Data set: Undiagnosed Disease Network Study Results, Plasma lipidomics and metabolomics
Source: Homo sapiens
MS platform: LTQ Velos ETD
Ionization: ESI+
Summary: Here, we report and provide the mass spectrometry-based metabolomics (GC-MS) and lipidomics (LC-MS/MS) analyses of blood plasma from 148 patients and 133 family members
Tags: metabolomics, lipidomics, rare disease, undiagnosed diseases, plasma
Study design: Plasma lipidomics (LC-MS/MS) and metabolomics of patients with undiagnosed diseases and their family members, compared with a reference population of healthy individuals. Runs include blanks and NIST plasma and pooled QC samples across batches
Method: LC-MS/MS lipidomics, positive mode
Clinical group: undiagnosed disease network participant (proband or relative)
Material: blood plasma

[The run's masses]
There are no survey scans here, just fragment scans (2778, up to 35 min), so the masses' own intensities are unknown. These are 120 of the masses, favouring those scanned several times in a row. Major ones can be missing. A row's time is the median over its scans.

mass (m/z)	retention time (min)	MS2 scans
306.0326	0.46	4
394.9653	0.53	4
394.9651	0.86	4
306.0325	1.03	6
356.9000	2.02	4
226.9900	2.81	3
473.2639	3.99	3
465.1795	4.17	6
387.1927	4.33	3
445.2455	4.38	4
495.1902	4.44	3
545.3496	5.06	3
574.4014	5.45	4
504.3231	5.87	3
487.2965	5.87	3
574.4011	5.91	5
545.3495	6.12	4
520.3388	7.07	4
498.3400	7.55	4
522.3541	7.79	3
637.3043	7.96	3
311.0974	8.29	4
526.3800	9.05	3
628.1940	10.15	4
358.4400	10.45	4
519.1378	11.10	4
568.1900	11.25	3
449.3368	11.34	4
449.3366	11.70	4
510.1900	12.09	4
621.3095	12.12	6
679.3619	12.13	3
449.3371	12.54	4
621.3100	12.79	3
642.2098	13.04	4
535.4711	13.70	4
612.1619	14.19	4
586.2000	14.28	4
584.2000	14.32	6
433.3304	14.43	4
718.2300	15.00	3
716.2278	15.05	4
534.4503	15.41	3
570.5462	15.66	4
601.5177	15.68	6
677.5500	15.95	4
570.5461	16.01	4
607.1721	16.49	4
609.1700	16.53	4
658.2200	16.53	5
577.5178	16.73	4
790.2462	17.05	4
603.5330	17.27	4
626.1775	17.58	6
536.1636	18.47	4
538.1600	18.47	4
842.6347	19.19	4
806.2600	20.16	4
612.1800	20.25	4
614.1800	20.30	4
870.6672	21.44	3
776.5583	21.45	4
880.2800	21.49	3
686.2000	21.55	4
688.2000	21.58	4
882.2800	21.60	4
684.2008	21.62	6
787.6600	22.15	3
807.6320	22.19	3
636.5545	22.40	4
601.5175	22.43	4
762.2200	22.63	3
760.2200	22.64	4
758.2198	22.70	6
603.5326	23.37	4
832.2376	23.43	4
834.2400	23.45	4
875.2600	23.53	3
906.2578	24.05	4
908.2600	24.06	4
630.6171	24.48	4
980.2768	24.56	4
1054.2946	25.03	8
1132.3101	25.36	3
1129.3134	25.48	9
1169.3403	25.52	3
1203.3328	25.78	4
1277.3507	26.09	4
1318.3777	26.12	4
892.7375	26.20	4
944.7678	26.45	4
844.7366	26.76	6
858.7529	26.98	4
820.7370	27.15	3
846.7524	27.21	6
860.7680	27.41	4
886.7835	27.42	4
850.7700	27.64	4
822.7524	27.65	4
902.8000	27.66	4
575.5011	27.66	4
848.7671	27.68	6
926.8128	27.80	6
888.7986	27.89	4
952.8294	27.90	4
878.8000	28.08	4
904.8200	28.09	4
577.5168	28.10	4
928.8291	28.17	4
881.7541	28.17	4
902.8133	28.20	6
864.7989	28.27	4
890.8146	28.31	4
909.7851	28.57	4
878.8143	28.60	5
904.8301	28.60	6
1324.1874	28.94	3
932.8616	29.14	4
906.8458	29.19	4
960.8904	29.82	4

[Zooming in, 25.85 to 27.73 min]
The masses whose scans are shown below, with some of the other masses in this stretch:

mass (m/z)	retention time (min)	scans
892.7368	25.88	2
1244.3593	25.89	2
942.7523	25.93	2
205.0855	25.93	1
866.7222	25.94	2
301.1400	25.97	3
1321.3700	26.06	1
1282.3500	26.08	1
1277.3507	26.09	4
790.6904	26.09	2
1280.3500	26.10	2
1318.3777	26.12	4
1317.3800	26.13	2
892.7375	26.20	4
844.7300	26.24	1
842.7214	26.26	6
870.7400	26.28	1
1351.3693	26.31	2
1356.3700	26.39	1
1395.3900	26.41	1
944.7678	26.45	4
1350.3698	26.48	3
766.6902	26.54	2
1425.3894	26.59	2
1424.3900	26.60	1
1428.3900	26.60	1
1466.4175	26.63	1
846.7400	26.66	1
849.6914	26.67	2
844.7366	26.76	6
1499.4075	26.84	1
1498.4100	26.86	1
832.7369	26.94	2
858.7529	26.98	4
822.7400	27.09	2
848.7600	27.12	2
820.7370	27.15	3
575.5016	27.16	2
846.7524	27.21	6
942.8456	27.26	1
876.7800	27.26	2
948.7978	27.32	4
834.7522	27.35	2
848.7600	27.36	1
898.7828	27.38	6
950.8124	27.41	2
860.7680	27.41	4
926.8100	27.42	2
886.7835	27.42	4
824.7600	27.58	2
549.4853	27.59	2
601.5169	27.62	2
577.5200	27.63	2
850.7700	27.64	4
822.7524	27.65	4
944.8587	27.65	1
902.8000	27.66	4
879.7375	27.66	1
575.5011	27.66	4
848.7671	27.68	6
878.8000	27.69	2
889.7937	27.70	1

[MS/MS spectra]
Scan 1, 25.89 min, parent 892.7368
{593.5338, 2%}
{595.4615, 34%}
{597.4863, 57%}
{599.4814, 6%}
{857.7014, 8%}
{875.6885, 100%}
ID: The ion is C57H98NO6+. Much of the strong signal is not assigned to this ion.

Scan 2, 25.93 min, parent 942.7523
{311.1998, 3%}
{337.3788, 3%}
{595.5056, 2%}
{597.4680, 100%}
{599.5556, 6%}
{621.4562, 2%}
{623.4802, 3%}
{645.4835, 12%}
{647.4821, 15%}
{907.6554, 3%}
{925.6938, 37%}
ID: Tentative composition C61H100NO6+.
Peak assignments: 597.4680 C42H61O2+ | 599.5556 C44H71+

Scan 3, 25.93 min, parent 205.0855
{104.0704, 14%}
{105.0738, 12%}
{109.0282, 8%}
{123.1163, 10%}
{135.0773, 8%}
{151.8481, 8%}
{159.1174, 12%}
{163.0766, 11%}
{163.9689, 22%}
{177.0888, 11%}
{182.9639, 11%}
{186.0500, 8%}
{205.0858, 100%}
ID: The ion is C12H13O3+. A better scan would help confirm this.

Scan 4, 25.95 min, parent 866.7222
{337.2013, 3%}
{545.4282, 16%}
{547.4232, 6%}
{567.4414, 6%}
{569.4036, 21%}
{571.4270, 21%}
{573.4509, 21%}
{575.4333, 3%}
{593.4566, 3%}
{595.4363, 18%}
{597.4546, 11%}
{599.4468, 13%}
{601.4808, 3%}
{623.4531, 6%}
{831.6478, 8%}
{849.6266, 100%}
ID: Tentative composition C55H96NO6+. Much of the strong signal is not assigned to this ion.

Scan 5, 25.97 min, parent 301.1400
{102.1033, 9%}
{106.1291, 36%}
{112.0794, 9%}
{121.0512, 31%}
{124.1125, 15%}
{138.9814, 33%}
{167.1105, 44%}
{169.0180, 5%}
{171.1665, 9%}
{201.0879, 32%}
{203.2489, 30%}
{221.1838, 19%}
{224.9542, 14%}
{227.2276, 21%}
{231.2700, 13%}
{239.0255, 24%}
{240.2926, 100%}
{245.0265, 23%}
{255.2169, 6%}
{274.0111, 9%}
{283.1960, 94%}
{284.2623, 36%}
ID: Tentative composition C16H22NaO4+. A better scan would help confirm this. Much of the strong signal is not assigned to this ion.

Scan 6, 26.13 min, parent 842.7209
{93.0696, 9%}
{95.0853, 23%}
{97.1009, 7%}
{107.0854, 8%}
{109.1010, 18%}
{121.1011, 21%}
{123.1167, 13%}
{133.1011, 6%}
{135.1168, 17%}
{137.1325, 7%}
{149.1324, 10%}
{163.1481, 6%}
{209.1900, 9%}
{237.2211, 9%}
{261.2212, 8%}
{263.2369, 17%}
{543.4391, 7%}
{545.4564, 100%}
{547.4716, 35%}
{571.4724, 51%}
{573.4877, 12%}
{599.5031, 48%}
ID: Lipid: TG 50:5 (C53H92O6, [M+NH4]+).
Peak assignments: 93.0696 C7H9+ | 95.0853 C7H11+ | 97.1009 C7H13+ | 107.0854 C8H11+ | 109.1010 C8H13+ | 121.1011 C9H13+ | 123.1167 C9H15+ | 133.1011 C10H13+ | 135.1168 C10H15+ | 137.1325 C10H17+ | 149.1324 C11H17+ | 163.1481 C12H19+ | 209.1900 C14H25O+ | 237.2211 C16H29O+ | 261.2212 C18H29O+ | 263.2369 C18H31O+ | 543.4391 C35H59O4+ | 545.4564 C35H61O4+ | 547.4716 C35H63O4+ | 571.4724 C37H63O4+ | 573.4877 C37H65O4+ | 599.5031 C39H67O4+

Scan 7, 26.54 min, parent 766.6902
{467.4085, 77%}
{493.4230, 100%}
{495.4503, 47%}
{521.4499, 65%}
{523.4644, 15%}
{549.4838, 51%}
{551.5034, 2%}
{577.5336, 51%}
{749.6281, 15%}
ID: [M+NH4]+ of TG 44:1, C47H88O6 (rule-based lipid annotation).
Peak assignments: 467.4085 C29H55O4+ | 493.4230 C31H57O4+

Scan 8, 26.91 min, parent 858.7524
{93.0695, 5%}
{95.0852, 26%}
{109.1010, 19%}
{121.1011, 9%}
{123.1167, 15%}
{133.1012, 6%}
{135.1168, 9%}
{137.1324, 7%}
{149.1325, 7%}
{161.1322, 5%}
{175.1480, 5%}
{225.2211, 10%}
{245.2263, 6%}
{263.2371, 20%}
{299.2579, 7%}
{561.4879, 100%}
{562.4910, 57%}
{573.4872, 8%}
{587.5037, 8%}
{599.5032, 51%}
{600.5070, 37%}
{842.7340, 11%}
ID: Level 3: TG 51:4 | C54H96O6 | [M+NH4]+.
Peak assignments: 93.0695 C7H9+ | 95.0852 C7H11+ | 109.1010 C8H13+ | 121.1011 C9H13+ | 123.1167 C9H15+ | 133.1012 C10H13+ | 135.1168 C10H15+ | 137.1324 C10H17+ | 149.1325 C11H17+ | 161.1322 C12H17+ | 175.1480 C13H19+ | 225.2211 C15H29O+ | 245.2263 C18H29+ | 263.2371 C18H31O+ | 299.2579 C18H35O3+ | 561.4879 C36H65O4+ | 573.4872 C37H65O4+ | 587.5037 C38H67O4+ | 599.5032 C39H67O4+ | 842.7340 C54H98O6+•

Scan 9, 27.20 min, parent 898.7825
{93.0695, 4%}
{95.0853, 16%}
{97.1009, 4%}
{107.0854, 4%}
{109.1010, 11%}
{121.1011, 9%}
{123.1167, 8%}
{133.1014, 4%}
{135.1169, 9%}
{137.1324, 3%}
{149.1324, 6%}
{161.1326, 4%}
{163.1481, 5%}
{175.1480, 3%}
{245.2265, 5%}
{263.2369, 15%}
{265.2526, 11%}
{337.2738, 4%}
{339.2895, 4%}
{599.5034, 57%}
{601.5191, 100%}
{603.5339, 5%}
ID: triacylglycerol; TG 54:5; C57H100O6; [M+NH4]+.
Peak assignments: 93.0695 C7H9+ | 95.0853 C7H11+ | 107.0854 C8H11+ | 109.1010 C8H13+ | 121.1011 C9H13+ | 123.1167 C9H15+ | 135.1169 C10H15+ | 149.1324 C11H17+ | 161.1326 C12H17+ | 163.1481 C12H19+ | 245.2265 C18H29+ | 263.2369 C18H31O+ | 265.2526 C18H33O+ | 339.2895 C21H39O3+ | 599.5034 C39H67O4+ | 601.5191 C39H69O4+ | 603.5339 C39H71O4+

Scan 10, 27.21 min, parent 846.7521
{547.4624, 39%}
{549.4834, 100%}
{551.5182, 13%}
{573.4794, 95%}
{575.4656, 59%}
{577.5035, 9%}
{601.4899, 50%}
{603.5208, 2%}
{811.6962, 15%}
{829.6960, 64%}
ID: The ion is C53H100NO6+.

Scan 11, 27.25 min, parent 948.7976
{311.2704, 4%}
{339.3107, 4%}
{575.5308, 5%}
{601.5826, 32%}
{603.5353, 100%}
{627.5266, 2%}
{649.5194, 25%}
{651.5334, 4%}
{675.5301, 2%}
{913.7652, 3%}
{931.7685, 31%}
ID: Level 3: TG 58:8 | C61H102O6 | [M+NH4]+. Only the total of carbons and double bonds is known.
Peak assignments: 603.5353 C39H71O4+ | 649.5194 C43H69O4+ | 651.5334 C43H71O4+

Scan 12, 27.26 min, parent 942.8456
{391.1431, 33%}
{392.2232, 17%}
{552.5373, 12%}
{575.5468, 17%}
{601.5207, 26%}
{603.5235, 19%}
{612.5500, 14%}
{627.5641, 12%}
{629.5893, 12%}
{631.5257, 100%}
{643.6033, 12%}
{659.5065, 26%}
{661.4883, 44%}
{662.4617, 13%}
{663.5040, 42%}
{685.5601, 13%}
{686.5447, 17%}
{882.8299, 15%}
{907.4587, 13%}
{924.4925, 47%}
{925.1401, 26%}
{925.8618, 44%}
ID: Tentative composition C60H112NO6+.

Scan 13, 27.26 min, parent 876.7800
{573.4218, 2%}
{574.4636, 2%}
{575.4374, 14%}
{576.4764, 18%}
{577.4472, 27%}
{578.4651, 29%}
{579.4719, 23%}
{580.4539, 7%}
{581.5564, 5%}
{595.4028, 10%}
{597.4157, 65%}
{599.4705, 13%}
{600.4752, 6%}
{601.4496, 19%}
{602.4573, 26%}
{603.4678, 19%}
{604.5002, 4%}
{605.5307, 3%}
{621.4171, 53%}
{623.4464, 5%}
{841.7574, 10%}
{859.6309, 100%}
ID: Tentative composition C55H104NO6+. What was isolated is the M+2 isotope of that ion.

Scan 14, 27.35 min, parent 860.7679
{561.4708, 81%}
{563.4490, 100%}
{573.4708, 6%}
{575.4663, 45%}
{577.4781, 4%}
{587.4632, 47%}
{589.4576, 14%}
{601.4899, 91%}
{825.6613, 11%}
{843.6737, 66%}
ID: Tentative composition C54H102NO6+. Much of the strong signal is not assigned to this ion.

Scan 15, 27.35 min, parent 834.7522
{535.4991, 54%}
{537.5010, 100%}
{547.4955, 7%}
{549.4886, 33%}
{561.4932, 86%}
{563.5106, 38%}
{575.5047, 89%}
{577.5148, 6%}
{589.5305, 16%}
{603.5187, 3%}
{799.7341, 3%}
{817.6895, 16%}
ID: triacylglycerol; TG 49:2; C52H96O6; [M+NH4]+.
Peak assignments: 549.4886 C35H65O4+ | 575.5047 C37H67O4+

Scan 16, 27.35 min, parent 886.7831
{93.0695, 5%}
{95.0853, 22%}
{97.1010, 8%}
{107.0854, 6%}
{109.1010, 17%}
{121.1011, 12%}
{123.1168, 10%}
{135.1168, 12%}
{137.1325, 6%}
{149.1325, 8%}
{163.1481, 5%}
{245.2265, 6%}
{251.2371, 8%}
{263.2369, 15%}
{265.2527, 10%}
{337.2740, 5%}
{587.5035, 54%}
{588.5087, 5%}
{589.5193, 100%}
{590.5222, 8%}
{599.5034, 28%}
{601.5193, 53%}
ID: triacylglycerol; TG 53:4; C56H100O6; [M+NH4]+. Only the total of carbons and double bonds is known.
Peak assignments: 93.0695 C7H9+ | 95.0853 C7H11+ | 97.1010 C7H13+ | 107.0854 C8H11+ | 109.1010 C8H13+ | 121.1011 C9H13+ | 123.1168 C9H15+ | 135.1168 C10H15+ | 137.1325 C10H17+ | 149.1325 C11H17+ | 163.1481 C12H19+ | 245.2265 C18H29+ | 251.2371 C17H31O+ | 263.2369 C18H31O+ | 265.2527 C18H33O+ | 337.2740 C21H37O3+ | 587.5035 C38H67O4+ | 589.5193 C38H69O4+ | 599.5034 C39H67O4+ | 601.5193 C39H69O4+

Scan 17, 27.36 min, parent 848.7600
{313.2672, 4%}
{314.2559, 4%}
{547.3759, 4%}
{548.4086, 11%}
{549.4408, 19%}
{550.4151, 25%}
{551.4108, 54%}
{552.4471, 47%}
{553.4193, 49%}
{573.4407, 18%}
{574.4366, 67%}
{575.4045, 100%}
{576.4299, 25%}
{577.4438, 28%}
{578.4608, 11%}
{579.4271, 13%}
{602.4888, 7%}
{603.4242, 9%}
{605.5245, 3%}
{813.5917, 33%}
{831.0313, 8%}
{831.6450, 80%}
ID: Tentative composition C53H100NO6+. What was isolated is the M+2 isotope of that ion.

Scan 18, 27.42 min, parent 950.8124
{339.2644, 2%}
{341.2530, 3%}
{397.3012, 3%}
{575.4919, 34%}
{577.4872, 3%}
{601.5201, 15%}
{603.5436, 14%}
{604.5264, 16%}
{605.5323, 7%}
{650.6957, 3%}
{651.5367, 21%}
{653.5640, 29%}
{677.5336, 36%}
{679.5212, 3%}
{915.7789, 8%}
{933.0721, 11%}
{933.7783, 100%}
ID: Tentative composition C61H108NO6+.

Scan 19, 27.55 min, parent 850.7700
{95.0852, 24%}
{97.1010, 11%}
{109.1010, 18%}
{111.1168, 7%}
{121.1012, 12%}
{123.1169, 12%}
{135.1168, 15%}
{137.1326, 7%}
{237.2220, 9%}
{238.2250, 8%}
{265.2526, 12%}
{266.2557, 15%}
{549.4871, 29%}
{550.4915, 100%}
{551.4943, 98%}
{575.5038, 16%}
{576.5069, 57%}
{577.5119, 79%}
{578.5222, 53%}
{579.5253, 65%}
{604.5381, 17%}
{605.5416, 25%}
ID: Tentative composition C53H102NO6+. What was isolated is the M+2 isotope of that ion.

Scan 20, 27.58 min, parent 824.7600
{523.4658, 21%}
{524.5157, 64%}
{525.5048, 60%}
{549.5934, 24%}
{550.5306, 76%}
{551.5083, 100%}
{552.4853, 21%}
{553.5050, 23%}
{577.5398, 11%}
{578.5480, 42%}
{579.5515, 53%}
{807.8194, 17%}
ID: Tentative composition C51H100NO6+. What was isolated is the M+2 isotope of that ion.

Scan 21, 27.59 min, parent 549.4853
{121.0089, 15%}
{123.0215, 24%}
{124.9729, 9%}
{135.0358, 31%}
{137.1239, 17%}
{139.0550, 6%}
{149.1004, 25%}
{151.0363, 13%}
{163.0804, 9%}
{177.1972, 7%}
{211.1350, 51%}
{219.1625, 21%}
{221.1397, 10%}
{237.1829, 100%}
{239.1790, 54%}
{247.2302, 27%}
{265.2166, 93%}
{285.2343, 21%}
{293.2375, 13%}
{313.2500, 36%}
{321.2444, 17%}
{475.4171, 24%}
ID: The ion is C35H65O4+. A better scan would help confirm this.

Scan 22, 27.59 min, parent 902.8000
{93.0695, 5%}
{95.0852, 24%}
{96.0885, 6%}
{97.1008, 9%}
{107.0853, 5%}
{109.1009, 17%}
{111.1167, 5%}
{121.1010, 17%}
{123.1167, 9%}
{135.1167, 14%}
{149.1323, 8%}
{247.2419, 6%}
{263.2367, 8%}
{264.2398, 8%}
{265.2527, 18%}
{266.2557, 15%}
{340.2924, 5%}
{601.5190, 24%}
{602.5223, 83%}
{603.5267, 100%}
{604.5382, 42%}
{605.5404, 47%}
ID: Fragments with one fitting formula: 149.1323 C11H17+, 135.1167 C10H15+, 123.1167 C9H15+, 121.1010 C9H13+, 111.1167 C8H15+, 109.1009 C8H13+, 107.0853 C8H11+, 97.1008 C7H13+, 95.0852 C7H11+, 93.0695 C7H9+. No confident formula. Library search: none.

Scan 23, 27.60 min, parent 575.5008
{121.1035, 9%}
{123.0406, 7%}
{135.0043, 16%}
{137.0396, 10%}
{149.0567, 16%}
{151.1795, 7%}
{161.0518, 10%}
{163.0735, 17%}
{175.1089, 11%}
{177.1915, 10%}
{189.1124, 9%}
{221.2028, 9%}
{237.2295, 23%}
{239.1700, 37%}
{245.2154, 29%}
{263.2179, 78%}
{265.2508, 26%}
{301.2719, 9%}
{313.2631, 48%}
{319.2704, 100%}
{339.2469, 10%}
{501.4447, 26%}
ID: Tentative composition C37H67O4+. A better scan would help confirm this. Much of the strong signal is not assigned to this ion.

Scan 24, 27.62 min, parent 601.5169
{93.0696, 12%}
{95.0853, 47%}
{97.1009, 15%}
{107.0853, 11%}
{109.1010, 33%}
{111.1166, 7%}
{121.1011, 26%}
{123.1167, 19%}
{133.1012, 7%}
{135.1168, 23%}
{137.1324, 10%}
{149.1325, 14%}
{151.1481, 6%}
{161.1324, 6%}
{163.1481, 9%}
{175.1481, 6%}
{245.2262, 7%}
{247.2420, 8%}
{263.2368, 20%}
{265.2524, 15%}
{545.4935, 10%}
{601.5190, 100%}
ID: Tentative composition C39H69O4+. Estimated probability 0.85.
Peak assignments: 93.0696 C7H9+ | 95.0853 C7H11+ | 97.1009 C7H13+ | 107.0853 C8H11+ | 109.1010 C8H13+ | 111.1166 C8H15+ | 121.1011 C9H13+ | 123.1167 C9H15+ | 133.1012 C10H13+ | 135.1168 C10H15+ | 137.1324 C10H17+ | 149.1325 C11H17+ | 151.1481 C11H19+ | 161.1324 C12H17+ | 163.1481 C12H19+ | 175.1481 C13H19+ | 245.2262 C18H29+ | 247.2420 C18H31+ | 263.2368 C18H31O+ | 265.2524 C18H33O+ | 545.4935 C36H65O3+ loss of C3H4O | 601.5190 C39H69O4+ precursor

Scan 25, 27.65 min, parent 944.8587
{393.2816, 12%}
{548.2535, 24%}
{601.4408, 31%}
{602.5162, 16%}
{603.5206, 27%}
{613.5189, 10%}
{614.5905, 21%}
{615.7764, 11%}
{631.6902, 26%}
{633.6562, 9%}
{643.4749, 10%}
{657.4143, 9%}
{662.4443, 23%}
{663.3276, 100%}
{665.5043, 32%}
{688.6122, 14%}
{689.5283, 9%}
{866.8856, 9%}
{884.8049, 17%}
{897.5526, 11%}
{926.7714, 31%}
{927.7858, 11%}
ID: Tentative composition C60H114NO6+. Much of the strong signal is not assigned to this ion.

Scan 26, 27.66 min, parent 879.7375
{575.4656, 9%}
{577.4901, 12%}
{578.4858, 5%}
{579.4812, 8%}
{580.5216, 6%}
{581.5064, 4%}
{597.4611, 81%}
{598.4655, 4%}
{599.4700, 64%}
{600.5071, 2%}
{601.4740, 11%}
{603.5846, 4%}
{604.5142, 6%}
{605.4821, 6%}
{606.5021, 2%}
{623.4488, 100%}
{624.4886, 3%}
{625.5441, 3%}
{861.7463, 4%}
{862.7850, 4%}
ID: Tentative composition C55H100NaO6+. A better scan would help confirm this. Much of the strong signal is not assigned to this ion.

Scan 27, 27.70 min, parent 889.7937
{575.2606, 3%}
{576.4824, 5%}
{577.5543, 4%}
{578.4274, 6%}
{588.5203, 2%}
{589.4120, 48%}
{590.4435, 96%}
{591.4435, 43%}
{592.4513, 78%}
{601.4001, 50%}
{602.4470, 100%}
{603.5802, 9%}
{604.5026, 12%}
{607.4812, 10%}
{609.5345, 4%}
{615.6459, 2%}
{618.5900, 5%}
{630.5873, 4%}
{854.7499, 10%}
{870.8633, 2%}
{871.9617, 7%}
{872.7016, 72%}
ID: Tentative composition C55H105N2O6+. This ion alone may not settle the call. Much of the strong signal is not assigned to this ion.

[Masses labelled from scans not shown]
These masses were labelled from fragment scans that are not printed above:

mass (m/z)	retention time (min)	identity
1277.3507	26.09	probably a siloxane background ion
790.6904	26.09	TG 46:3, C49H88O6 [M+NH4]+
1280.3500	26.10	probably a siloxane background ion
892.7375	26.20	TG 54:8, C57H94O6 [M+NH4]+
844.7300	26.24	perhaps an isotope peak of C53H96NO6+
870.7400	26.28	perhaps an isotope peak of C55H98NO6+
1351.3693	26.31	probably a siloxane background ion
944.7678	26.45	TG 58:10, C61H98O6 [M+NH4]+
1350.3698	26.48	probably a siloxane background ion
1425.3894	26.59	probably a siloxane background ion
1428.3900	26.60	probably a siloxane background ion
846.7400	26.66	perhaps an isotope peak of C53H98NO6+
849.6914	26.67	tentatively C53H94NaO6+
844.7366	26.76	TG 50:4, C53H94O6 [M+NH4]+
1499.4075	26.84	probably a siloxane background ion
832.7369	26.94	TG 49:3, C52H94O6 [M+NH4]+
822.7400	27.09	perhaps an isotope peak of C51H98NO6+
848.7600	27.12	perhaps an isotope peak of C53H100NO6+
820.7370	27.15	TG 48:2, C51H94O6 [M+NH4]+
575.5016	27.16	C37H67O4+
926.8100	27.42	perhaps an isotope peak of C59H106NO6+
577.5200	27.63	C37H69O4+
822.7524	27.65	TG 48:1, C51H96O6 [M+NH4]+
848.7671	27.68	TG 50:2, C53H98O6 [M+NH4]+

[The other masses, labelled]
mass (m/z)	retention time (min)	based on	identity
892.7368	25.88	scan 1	probably C57H98NO6+ (the spectrum may be mixed)
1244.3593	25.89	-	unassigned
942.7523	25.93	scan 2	tentatively C61H100NO6+
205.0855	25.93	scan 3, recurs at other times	probably C12H13O3+ (perhaps background, or a peak's tail)
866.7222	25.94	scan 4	tentatively C55H96NO6+ (the spectrum may be mixed)
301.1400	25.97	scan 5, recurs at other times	tentatively C16H22NaO4+ (the spectrum may be mixed) (perhaps background, or a peak's tail)
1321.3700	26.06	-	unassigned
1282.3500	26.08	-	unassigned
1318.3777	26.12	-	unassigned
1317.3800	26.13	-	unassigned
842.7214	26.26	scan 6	TG 50:5, C53H92O6 [M+NH4]+
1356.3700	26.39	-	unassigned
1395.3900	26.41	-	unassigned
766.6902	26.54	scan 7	TG 44:1, C47H88O6 [M+NH4]+
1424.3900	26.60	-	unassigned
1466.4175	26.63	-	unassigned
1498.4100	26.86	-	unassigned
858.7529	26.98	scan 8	TG 51:4, C54H96O6 [M+NH4]+
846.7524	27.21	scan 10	probably C53H100NO6+
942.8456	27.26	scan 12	tentatively C60H112NO6+
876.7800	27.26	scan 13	perhaps an isotope peak of C55H104NO6+
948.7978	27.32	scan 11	TG 58:8, C61H102O6 [M+NH4]+
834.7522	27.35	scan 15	TG 49:2, C52H96O6 [M+NH4]+
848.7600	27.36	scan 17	perhaps an isotope peak of C53H100NO6+
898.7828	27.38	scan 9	TG 54:5, C57H100O6 [M+NH4]+
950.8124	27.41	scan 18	tentatively C61H108NO6+
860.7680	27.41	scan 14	tentatively C54H102NO6+ (the spectrum may be mixed)
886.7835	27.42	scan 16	TG 53:4, C56H100O6 [M+NH4]+
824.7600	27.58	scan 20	perhaps an isotope peak of C51H100NO6+
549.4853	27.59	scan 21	probably C35H65O4+
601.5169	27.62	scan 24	tentatively C39H69O4+
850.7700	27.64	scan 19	perhaps an isotope peak of C53H102NO6+
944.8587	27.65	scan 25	tentatively C60H114NO6+ (the spectrum may be mixed)
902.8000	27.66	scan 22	unassigned
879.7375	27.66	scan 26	tentatively C55H100NaO6+ (the spectrum may be mixed)
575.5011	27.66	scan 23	tentatively C37H67O4+ (the spectrum may be mixed)
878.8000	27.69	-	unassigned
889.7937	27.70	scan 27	tentatively C55H105N2O6+ (the spectrum may be mixed)